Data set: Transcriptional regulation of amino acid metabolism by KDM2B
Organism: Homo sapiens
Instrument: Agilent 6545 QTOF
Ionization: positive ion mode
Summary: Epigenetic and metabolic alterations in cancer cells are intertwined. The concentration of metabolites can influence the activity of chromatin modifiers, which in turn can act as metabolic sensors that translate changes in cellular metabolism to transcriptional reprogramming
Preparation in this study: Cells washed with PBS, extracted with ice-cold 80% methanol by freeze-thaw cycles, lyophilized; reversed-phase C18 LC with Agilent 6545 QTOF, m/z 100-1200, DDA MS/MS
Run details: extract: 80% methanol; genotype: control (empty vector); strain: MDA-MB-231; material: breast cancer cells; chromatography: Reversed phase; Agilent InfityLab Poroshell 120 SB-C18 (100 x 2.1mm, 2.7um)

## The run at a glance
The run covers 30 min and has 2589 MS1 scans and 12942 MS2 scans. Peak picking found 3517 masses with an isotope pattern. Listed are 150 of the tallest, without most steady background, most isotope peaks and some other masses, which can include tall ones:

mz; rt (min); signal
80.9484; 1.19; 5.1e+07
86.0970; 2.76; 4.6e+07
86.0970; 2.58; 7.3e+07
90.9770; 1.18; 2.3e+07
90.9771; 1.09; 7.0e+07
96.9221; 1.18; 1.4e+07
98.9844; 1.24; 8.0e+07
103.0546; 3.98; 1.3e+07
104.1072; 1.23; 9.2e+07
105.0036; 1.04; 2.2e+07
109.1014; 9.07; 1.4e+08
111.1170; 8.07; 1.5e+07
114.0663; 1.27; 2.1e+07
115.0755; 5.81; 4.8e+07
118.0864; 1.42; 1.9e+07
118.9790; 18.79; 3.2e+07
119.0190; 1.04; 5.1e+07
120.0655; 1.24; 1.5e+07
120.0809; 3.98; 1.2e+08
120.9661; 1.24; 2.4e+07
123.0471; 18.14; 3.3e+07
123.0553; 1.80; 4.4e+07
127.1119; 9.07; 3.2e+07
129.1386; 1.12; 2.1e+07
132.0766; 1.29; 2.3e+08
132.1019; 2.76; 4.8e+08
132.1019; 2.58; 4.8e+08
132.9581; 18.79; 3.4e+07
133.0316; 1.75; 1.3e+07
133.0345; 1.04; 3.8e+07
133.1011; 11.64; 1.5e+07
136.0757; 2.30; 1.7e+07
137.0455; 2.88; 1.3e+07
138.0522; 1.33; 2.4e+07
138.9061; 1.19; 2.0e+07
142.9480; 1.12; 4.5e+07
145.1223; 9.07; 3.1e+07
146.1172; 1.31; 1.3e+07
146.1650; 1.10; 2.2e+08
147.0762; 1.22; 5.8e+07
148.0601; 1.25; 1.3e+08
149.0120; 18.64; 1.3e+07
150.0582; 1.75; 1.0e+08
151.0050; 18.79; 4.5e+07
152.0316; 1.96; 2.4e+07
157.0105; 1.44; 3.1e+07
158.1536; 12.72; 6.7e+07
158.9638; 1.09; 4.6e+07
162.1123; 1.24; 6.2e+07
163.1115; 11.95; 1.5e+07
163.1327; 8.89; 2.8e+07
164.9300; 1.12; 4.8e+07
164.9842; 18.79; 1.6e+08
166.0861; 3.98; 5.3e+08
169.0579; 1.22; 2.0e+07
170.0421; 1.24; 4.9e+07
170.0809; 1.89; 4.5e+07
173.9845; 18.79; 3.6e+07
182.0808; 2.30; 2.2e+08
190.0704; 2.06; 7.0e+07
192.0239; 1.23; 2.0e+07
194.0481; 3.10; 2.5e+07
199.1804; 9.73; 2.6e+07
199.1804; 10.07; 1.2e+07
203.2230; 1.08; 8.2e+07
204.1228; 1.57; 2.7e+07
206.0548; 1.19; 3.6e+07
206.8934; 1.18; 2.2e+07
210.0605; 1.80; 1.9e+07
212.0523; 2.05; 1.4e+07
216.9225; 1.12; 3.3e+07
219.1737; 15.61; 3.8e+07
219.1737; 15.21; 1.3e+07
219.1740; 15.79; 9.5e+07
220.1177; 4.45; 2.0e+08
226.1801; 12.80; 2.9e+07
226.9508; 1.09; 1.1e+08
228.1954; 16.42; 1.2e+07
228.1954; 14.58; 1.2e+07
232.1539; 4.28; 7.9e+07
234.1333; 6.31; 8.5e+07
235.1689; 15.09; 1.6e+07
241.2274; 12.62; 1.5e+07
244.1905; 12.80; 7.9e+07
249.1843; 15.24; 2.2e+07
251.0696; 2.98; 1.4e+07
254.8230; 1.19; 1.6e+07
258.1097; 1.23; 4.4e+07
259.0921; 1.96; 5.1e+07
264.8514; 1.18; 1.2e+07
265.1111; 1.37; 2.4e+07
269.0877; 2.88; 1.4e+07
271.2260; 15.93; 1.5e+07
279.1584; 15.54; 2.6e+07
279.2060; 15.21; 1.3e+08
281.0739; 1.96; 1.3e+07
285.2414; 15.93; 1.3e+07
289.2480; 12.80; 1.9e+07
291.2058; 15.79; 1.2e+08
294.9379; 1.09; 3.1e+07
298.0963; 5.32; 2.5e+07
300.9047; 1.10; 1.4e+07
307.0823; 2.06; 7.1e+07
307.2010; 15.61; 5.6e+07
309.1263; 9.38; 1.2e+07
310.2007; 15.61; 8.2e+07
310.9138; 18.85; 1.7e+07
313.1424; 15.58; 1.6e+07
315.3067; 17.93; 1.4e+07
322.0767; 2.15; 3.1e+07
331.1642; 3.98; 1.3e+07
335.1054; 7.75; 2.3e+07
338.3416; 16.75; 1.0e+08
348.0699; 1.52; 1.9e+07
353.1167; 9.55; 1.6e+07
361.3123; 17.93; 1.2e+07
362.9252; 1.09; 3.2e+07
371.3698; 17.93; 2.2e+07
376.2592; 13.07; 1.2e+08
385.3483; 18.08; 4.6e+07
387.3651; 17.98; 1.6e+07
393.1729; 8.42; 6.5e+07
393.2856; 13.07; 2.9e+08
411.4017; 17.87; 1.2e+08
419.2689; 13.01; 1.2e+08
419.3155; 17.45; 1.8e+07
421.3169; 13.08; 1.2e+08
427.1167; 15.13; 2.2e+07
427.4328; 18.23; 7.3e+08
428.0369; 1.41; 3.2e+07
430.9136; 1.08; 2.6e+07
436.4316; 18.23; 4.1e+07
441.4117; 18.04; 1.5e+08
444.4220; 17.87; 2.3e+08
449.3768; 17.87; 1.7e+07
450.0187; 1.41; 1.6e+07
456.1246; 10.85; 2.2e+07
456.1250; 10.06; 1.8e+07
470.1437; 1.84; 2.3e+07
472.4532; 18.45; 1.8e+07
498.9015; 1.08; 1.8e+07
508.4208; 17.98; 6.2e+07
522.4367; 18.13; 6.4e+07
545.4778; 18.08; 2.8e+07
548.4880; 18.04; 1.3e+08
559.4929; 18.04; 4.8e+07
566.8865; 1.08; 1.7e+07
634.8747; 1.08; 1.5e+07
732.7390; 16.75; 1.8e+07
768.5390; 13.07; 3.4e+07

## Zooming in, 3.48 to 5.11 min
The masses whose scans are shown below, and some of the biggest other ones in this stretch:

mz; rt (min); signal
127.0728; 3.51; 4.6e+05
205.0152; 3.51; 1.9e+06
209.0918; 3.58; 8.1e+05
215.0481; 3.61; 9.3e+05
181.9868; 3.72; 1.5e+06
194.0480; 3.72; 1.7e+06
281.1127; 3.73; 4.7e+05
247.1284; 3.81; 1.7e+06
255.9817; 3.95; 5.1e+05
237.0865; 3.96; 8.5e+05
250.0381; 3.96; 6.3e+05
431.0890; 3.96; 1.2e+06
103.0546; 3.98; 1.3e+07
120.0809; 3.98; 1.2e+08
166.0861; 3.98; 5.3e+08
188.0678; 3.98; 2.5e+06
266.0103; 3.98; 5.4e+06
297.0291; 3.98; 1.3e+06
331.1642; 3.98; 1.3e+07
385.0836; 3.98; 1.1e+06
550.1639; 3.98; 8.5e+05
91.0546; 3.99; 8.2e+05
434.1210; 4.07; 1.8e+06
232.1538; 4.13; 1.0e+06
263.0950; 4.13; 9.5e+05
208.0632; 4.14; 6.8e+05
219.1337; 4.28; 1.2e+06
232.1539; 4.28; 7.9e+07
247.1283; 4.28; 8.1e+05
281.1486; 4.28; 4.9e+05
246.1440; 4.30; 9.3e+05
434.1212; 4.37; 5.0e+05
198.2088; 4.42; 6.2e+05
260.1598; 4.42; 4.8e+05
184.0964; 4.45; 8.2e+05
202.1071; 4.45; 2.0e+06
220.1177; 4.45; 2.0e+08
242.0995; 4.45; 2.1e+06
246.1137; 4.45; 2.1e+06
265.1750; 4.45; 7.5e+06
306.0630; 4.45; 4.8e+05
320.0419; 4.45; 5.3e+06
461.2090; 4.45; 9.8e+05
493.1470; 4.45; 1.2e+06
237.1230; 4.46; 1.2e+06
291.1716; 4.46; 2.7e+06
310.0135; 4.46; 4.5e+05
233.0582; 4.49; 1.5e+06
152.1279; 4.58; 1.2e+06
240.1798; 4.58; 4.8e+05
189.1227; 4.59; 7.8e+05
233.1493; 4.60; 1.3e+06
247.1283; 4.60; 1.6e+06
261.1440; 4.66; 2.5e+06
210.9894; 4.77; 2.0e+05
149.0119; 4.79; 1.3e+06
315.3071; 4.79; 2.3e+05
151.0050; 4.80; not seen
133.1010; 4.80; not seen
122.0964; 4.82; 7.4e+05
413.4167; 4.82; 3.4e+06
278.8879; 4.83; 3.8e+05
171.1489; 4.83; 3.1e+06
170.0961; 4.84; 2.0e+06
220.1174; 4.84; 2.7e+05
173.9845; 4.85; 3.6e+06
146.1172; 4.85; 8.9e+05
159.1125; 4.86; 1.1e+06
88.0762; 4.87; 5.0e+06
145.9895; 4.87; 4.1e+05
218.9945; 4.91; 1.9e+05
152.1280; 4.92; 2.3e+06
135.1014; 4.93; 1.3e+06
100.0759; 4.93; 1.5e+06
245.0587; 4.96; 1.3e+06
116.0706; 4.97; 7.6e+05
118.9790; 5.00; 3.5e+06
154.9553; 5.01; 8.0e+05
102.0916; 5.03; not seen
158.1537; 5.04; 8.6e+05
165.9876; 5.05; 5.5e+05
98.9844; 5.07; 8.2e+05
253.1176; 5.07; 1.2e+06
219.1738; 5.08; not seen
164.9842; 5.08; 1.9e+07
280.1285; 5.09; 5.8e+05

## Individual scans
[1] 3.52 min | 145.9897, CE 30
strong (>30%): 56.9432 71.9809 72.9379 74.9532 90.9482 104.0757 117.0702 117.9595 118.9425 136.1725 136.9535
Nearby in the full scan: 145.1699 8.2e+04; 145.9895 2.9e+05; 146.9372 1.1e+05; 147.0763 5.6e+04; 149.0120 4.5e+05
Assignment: Likely inorganic or metal-containing ion. Estimated probability 0.80.

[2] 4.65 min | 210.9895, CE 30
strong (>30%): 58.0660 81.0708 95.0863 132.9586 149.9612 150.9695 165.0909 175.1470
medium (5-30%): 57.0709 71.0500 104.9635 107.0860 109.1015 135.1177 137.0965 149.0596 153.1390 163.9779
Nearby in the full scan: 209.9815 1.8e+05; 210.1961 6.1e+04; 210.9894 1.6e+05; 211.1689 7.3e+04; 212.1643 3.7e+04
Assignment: Precursor loses C2H4O2 to 150.9695. No confident formula. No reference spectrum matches.

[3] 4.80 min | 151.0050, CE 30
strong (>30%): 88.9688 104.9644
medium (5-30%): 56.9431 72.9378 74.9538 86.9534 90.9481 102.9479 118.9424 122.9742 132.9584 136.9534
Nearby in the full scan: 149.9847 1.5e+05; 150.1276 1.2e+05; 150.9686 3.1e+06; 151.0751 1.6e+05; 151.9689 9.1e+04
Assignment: Likely inorganic or metal-containing ion. Estimated probability 0.80.

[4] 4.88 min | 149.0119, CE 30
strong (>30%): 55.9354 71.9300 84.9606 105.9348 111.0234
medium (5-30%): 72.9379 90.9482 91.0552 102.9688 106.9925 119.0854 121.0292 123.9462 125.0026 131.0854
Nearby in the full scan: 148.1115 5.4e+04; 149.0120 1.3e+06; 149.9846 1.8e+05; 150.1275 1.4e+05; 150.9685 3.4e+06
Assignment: Likely inorganic or metal-containing ion. Estimated probability 0.80.

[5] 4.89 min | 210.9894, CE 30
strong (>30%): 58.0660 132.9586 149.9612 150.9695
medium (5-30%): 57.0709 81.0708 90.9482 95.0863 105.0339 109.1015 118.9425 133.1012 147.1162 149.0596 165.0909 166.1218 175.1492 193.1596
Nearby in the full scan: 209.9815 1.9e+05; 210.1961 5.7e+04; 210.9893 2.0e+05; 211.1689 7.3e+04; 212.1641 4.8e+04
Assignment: Precursor loses C2H4O2 to 150.9695. No confident formula. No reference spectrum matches.

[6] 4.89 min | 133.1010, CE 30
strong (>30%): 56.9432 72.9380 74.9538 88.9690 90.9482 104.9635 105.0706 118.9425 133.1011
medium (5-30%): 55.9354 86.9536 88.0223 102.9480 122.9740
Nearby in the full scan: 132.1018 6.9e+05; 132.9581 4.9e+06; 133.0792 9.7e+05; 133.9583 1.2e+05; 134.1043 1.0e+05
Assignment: Likely inorganic or metal-containing ion. Estimated probability 0.80.

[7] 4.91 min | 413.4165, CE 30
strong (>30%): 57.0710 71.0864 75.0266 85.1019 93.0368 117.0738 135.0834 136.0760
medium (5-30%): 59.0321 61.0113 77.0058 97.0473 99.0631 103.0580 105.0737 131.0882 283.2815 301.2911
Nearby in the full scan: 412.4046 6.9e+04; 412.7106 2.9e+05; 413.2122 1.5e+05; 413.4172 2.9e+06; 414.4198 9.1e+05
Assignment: Small ions: 136.0760 C8H10NO+, 85.1019 C6H13+. No confident formula. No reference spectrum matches.

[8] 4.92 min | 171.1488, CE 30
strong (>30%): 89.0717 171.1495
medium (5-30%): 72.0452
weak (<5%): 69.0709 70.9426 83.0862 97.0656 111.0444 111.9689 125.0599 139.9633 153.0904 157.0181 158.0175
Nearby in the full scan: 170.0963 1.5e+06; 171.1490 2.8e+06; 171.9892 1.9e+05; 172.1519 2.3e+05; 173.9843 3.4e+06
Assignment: Fragments: 97.0656 C6H9O+, 89.0717 C3H9N2O+, 83.0862 C6H11+, 72.0452 C3H6NO+, 69.0709 C5H9+. [M+H]+ of C9H18N2O; best candidate, uncertain: 3-Cyclohexyl-1,1-dimethylurea, CN(C)C(=O)NC1CCCCC1. Estimated probability 0.63.
Structure candidates for C9H18N2O [M+H]+, most likely first: 3-Cyclohexyl-1,1-dimethylurea, CN(C)C(=O)NC1CCCCC1 (63%); not listed (37%)

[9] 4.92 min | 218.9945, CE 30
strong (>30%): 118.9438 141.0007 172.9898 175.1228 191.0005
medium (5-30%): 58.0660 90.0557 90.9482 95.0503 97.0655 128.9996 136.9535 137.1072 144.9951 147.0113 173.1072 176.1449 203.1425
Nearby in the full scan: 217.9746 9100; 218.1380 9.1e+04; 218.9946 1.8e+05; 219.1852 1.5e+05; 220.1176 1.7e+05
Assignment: Precursor loses CO to 191.0005, CH2O2 to 172.9898. No confident formula. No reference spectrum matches.

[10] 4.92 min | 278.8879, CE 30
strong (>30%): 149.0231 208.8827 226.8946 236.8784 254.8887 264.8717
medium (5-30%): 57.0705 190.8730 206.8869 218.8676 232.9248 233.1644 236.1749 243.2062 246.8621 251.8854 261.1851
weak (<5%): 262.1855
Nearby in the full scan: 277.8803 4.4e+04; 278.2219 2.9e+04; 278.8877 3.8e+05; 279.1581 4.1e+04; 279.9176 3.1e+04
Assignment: Likely inorganic or metal-containing ion. Estimated probability 0.80.

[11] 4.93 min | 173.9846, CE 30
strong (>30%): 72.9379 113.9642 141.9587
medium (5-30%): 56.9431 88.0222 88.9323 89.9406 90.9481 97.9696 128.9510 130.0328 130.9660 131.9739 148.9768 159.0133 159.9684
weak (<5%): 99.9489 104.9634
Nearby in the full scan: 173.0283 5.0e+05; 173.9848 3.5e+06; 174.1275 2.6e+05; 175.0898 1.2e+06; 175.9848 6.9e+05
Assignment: Likely inorganic or metal-containing ion. Estimated probability 0.80.

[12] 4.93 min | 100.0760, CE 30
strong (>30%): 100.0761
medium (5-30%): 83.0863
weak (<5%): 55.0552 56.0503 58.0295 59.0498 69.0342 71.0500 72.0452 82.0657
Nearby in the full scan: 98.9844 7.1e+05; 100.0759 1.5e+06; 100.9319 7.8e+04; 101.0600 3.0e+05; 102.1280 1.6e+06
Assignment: Precursor loses C2H4 to 72.0452, CH5N to 69.0342, C3H6 to 58.0295, CH3NO to 55.0552. Assigned ions: 58.0295 C2H4NO+, 55.0552 C4H7+. Best ion formula, uncertain: C5H10NO+. Estimated probability 0.85.

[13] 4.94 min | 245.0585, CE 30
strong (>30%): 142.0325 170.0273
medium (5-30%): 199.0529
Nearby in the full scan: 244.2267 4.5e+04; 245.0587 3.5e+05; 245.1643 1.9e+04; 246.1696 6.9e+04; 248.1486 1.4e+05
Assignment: Fragments: 170.0273 C7H8NO2S+, 142.0325 C6H8NOS+. Ion formula C9H13N2O4S+; adduct and structure open. Estimated probability 1.00.

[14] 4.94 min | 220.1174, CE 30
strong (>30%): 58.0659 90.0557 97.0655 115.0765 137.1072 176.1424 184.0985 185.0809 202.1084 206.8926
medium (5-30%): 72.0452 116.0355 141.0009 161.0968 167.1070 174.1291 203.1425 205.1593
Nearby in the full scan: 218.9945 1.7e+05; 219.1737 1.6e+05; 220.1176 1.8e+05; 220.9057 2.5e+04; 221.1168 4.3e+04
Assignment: Precursor loses H2O to 202.1084, H2O + NH3 to 185.0809, 2 H2O to 184.0985, C6H10O5 to 58.0659. Fragments: 90.0557 C3H8NO2+, 58.0659 C3H8N+. [M+H]+ of C9H17NO5; best candidate, uncertain: pantothenic acid, CC(C)(CO)C(O)C(=O)NCCC(=O)O. Estimated probability 0.58.
Structure candidates for C9H17NO5 [M+H]+, most likely first: pantothenic acid, CC(C)(CO)C(O)C(=O)NCCC(=O)O (58%); Hyacinthacine c4, CC1C(O)C(O)C2C(O)C(O)C(CO)N12 (4%); not listed (38%)

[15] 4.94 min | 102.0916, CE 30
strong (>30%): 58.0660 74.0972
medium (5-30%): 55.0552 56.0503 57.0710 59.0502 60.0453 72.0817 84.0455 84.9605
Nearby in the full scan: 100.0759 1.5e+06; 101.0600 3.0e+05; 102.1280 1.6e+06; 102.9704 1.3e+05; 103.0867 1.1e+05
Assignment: Precursor loses CO to 74.0972, CH2O to 72.0817, C3H6 to 60.0453, CH3NO to 57.0710. Peaks explained: 74.0972 C4H12N+, 60.0453 C2H6NO+, 58.0660 C3H8N+. Best ion formula, uncertain: C5H12NO+. Estimated probability 0.84.

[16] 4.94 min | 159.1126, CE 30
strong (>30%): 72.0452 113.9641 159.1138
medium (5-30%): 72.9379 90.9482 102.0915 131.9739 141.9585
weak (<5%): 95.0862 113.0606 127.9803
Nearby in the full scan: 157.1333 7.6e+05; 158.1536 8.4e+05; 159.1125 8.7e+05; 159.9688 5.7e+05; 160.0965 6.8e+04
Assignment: C7H15N2O2+; most likely C7H14N2O2 as [M+H]+. No structure assigned.

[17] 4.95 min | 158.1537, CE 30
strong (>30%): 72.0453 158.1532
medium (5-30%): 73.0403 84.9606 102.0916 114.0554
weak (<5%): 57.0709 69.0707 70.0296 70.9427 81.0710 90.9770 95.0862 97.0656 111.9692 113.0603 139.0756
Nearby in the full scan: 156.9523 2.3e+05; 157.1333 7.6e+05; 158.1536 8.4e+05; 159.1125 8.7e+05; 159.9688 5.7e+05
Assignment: Precursor loses C4H8 to 102.0916. Fragments: 102.0916 C5H12NO+, 95.0862 C7H11+, 81.0710 C6H9+, 72.0453 C3H6NO+, 69.0707 C5H9+, 57.0709 C4H9+. C9H20NO+; most likely C9H19NO as [M+H]+. No structure assigned. Estimated probability 0.85.

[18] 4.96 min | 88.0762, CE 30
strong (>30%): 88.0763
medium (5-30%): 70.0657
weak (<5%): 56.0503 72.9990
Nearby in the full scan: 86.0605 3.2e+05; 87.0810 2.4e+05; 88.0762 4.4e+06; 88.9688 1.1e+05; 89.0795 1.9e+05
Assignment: Precursor loses H2O to 70.0657. Peaks explained: 70.0657 C4H8N+, 56.0503 C3H6N+. Ion formula C4H10NO+; adduct and structure open. Estimated probability 0.92.
Structure candidates, most likely first: Diethanolamine, OCCNCCO as [M+H-H2O]+ (28%); 1,2-dimethylaziridin-2-ol, CN1CC1(C)O as [M+H]+ (5%); 2-(1-Aziridinyl)ethanol, OCCN1CC1 as [M+H]+ (4%); not listed (63%)

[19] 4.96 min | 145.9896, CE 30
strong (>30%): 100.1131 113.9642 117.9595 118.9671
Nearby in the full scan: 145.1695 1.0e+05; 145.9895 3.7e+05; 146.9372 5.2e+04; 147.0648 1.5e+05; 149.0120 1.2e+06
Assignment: Likely inorganic or metal-containing ion. Estimated probability 0.80.

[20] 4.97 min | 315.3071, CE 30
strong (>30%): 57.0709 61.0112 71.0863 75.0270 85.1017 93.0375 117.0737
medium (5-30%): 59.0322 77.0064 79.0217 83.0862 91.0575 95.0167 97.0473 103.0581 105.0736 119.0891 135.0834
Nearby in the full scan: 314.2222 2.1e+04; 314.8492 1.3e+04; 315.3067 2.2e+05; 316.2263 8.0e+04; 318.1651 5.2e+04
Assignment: Small ions: 85.1017 C6H13+, 83.0862 C6H11+, 71.0863 C5H11+. No confident formula. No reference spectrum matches.

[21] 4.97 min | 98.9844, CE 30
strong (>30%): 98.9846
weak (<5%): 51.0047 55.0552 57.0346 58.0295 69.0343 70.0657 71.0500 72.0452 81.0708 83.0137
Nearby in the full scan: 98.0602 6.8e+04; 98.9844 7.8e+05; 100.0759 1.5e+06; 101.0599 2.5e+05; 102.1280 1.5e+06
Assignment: No confident formula. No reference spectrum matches.

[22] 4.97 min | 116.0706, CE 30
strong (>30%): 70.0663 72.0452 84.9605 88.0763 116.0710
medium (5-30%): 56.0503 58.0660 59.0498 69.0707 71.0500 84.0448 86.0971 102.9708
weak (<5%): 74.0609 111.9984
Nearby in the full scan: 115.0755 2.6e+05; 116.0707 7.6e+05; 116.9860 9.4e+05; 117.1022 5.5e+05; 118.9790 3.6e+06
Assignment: Precursor loses CO to 88.0763, CH4O to 84.0448, CH2O2 to 70.0663. Fragment formulas: 88.0763 C4H10NO+, 72.0452 C3H6NO+, 70.0663 C4H8N+. C5H10NO2+; most likely C5H9NO2 as [M+H]+. No structure assigned. Estimated probability 0.88.

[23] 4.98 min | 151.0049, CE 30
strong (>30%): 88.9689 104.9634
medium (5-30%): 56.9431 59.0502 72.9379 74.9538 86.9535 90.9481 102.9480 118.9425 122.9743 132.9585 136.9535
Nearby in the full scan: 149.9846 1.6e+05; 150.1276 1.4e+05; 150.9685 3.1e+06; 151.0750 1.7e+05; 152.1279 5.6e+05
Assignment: Likely inorganic or metal-containing ion. Estimated probability 0.80.

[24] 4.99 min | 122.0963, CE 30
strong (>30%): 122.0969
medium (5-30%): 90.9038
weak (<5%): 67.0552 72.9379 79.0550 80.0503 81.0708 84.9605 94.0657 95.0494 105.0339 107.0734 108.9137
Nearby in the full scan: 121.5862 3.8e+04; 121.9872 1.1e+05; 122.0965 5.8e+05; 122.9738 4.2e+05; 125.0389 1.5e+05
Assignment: Precursor loses C2H4 to 94.0657, C3H6 to 80.0503. Assigned product ions: 94.0657 C6H8N+, 81.0708 C6H9+, 80.0503 C5H6N+, 79.0550 C6H7+. Ion formula C8H12N+; adduct and structure open.

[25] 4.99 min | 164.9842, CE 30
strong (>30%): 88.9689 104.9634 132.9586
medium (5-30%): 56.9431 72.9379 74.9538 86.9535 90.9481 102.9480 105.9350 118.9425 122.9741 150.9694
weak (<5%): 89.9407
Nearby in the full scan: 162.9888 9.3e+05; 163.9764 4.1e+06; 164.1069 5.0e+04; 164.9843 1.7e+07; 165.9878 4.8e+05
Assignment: Likely inorganic or metal-containing ion. Estimated probability 0.80.

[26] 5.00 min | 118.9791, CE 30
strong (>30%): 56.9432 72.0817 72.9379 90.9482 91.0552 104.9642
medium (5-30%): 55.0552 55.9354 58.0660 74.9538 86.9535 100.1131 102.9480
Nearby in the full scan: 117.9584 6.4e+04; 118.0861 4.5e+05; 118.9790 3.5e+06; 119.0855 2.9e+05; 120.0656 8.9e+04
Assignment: Precursor loses C2H4 to 90.9482, CH4O to 86.9535, C2H6O to 72.9379. No confident formula. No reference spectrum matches.

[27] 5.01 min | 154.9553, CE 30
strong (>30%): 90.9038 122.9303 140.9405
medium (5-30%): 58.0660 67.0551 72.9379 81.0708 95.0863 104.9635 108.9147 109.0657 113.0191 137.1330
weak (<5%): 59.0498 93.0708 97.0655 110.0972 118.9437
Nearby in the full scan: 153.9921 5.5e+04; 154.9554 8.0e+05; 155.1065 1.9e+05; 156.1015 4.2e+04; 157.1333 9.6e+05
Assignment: Precursor loses CH4O to 122.9303, C2H6O to 108.9147. No confident formula. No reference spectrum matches.

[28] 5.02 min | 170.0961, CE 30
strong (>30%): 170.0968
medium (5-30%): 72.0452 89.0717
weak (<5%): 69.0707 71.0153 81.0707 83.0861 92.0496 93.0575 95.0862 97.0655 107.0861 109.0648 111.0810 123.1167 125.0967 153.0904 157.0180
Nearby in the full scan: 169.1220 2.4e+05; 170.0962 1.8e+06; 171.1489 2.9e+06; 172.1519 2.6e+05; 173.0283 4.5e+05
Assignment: Precursor loses C6H6 to 92.0496. Assigned ions: 92.0496 C6H6N+, 81.0707 C6H9+. Ion formula C12H12N+; adduct and structure open.

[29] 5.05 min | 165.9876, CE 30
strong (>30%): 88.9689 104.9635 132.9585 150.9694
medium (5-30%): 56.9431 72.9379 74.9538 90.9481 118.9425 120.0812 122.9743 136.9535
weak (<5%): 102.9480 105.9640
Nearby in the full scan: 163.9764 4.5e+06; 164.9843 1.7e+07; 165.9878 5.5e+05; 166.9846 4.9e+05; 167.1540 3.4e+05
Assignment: Likely inorganic or metal-containing ion. Estimated probability 0.80.

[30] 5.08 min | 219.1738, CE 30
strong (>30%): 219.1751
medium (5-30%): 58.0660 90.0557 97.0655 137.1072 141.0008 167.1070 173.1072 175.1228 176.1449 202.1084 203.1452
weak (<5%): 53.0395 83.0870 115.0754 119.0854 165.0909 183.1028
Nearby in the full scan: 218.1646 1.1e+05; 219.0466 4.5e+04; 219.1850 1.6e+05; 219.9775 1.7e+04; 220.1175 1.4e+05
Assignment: Best ion formula, uncertain: C15H23O+. This spectrum alone may not be enough to confirm it.

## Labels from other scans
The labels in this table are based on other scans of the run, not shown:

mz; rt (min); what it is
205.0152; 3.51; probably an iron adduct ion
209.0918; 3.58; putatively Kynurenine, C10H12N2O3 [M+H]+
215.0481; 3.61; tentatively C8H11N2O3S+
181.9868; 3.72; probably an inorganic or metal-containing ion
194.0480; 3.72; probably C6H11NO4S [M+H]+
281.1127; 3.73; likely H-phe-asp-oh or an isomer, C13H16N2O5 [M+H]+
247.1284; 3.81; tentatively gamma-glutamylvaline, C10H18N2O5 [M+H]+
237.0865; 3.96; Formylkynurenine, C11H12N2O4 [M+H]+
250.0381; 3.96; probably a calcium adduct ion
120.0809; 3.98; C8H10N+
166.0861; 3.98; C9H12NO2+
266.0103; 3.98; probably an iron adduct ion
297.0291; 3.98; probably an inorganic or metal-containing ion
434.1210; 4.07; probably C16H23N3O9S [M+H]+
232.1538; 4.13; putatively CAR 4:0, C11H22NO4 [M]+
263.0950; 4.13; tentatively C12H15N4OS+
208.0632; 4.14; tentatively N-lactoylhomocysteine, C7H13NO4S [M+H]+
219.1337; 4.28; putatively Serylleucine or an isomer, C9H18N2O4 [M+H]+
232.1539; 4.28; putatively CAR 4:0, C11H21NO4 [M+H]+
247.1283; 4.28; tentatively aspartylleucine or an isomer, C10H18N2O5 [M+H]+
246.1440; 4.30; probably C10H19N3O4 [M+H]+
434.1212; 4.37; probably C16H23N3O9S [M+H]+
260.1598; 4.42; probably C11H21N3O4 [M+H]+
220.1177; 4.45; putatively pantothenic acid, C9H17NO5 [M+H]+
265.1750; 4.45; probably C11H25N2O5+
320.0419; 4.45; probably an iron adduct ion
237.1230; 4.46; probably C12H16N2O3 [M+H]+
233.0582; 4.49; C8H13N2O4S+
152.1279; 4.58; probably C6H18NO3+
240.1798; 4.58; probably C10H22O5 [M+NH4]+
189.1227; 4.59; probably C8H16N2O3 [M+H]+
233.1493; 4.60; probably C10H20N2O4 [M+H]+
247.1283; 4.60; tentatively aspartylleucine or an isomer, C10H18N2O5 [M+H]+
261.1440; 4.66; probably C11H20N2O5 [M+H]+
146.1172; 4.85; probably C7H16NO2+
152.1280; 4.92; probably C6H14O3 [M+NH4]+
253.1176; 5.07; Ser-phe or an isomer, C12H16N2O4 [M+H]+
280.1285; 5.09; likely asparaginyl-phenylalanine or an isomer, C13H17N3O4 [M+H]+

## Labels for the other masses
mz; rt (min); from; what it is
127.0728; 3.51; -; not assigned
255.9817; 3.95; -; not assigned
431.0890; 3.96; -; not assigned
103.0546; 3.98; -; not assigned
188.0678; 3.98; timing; probably [M+Na]+ of the molecule that gives 166.0861 (C9H11NO2)
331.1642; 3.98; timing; probably [2M+H]+ of the molecule that gives 166.0861 (C9H11NO2)
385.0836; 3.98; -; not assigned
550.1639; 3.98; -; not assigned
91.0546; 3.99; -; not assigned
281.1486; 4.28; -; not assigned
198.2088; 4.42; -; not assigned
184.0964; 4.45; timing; probably [M+H-2H2O]+ of the molecule that gives 220.1177 (putatively pantothenic acid)
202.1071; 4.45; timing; probably [M+H-H2O]+ of the molecule that gives 220.1177 (putatively pantothenic acid)
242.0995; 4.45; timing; probably [M+Na]+ of the molecule that gives 220.1177 (putatively pantothenic acid)
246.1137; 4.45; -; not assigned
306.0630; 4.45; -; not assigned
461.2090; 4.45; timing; probably [2M+Na]+ of the molecule that gives 220.1177 (putatively pantothenic acid)
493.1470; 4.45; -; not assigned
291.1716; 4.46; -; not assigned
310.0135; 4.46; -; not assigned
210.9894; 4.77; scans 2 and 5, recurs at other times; not assigned (perhaps background, or a peak's tail)
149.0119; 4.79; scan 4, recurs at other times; probably an inorganic or metal-containing ion (perhaps background, or a peak's tail)
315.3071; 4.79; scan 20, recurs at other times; not assigned (perhaps background, or a peak's tail)
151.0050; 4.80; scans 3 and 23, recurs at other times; probably an inorganic or metal-containing ion (not in the survey scan, so doubtful) (perhaps background, or a peak's tail)
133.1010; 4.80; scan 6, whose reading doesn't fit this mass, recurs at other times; not assigned (perhaps background, or a peak's tail)
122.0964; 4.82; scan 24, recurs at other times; probably C8H12N+ (perhaps background, or a peak's tail)
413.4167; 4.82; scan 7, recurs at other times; not assigned (perhaps background, or a peak's tail)
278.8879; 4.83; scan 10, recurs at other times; probably an inorganic or metal-containing ion (perhaps background, or a peak's tail)
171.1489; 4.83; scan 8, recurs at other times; tentatively 3-Cyclohexyl-1,1-dimethylurea, C9H18N2O [M+H]+ (perhaps background, or a peak's tail)
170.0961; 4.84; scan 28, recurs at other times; probably C12H12N+ (perhaps background, or a peak's tail)
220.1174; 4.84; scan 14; tentatively pantothenic acid, C9H17NO5 [M+H]+
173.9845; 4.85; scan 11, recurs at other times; probably an inorganic or metal-containing ion (perhaps background, or a peak's tail)
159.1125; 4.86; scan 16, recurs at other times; probably C7H14N2O2 [M+H]+ (perhaps background, or a peak's tail)
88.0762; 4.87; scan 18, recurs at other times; C4H10NO+ (perhaps background, or a peak's tail)
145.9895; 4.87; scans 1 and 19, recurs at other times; probably an inorganic or metal-containing ion (perhaps background, or a peak's tail)
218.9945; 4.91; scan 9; not assigned
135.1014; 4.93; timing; probably [M+H]+ of the molecule that gives 152.1280 (C6H14O3)
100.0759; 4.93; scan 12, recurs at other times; tentatively C5H10NO+ (perhaps background, or a peak's tail)
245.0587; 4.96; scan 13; C9H13N2O4S+
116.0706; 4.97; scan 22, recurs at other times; probably C5H9NO2 [M+H]+ (perhaps background, or a peak's tail)
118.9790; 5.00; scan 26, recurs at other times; not assigned (perhaps background, or a peak's tail)
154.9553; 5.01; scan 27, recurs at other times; not assigned (perhaps background, or a peak's tail)
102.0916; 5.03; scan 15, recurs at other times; tentatively C5H12NO+ (not in the survey scan, so doubtful) (perhaps background, or a peak's tail)
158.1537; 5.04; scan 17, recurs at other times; probably C9H19NO [M+H]+ (perhaps background, or a peak's tail)
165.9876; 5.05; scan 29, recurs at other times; probably an inorganic or metal-containing ion (perhaps background, or a peak's tail)
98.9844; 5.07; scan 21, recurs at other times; not assigned (perhaps background, or a peak's tail)
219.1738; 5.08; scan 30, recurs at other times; tentatively C15H23O+ (not in the survey scan, so doubtful) (perhaps background, or a peak's tail)
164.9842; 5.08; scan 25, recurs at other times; probably an inorganic or metal-containing ion (perhaps background, or a peak's tail)

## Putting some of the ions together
- At 3.98 min, 3 masses probably come from one molecule, C9H11NO2: 166.0861 [M+H]+, 188.0678 [M+Na]+ and 331.1642 [2M+H]+.
- At 4.45 min, 5 masses probably come from one molecule, putatively pantothenic acid (C9H17NO5): 220.1177 [M+H]+, 242.0995 [M+Na]+, 202.1071 [M+H-H2O]+, 184.0964 [M+H-2H2O]+ and 461.2090 [2M+Na]+.
- At 4.92 min, 2 masses probably come from one molecule, C6H14O3: 152.1280 [M+NH4]+ and 135.1014 [M+H]+.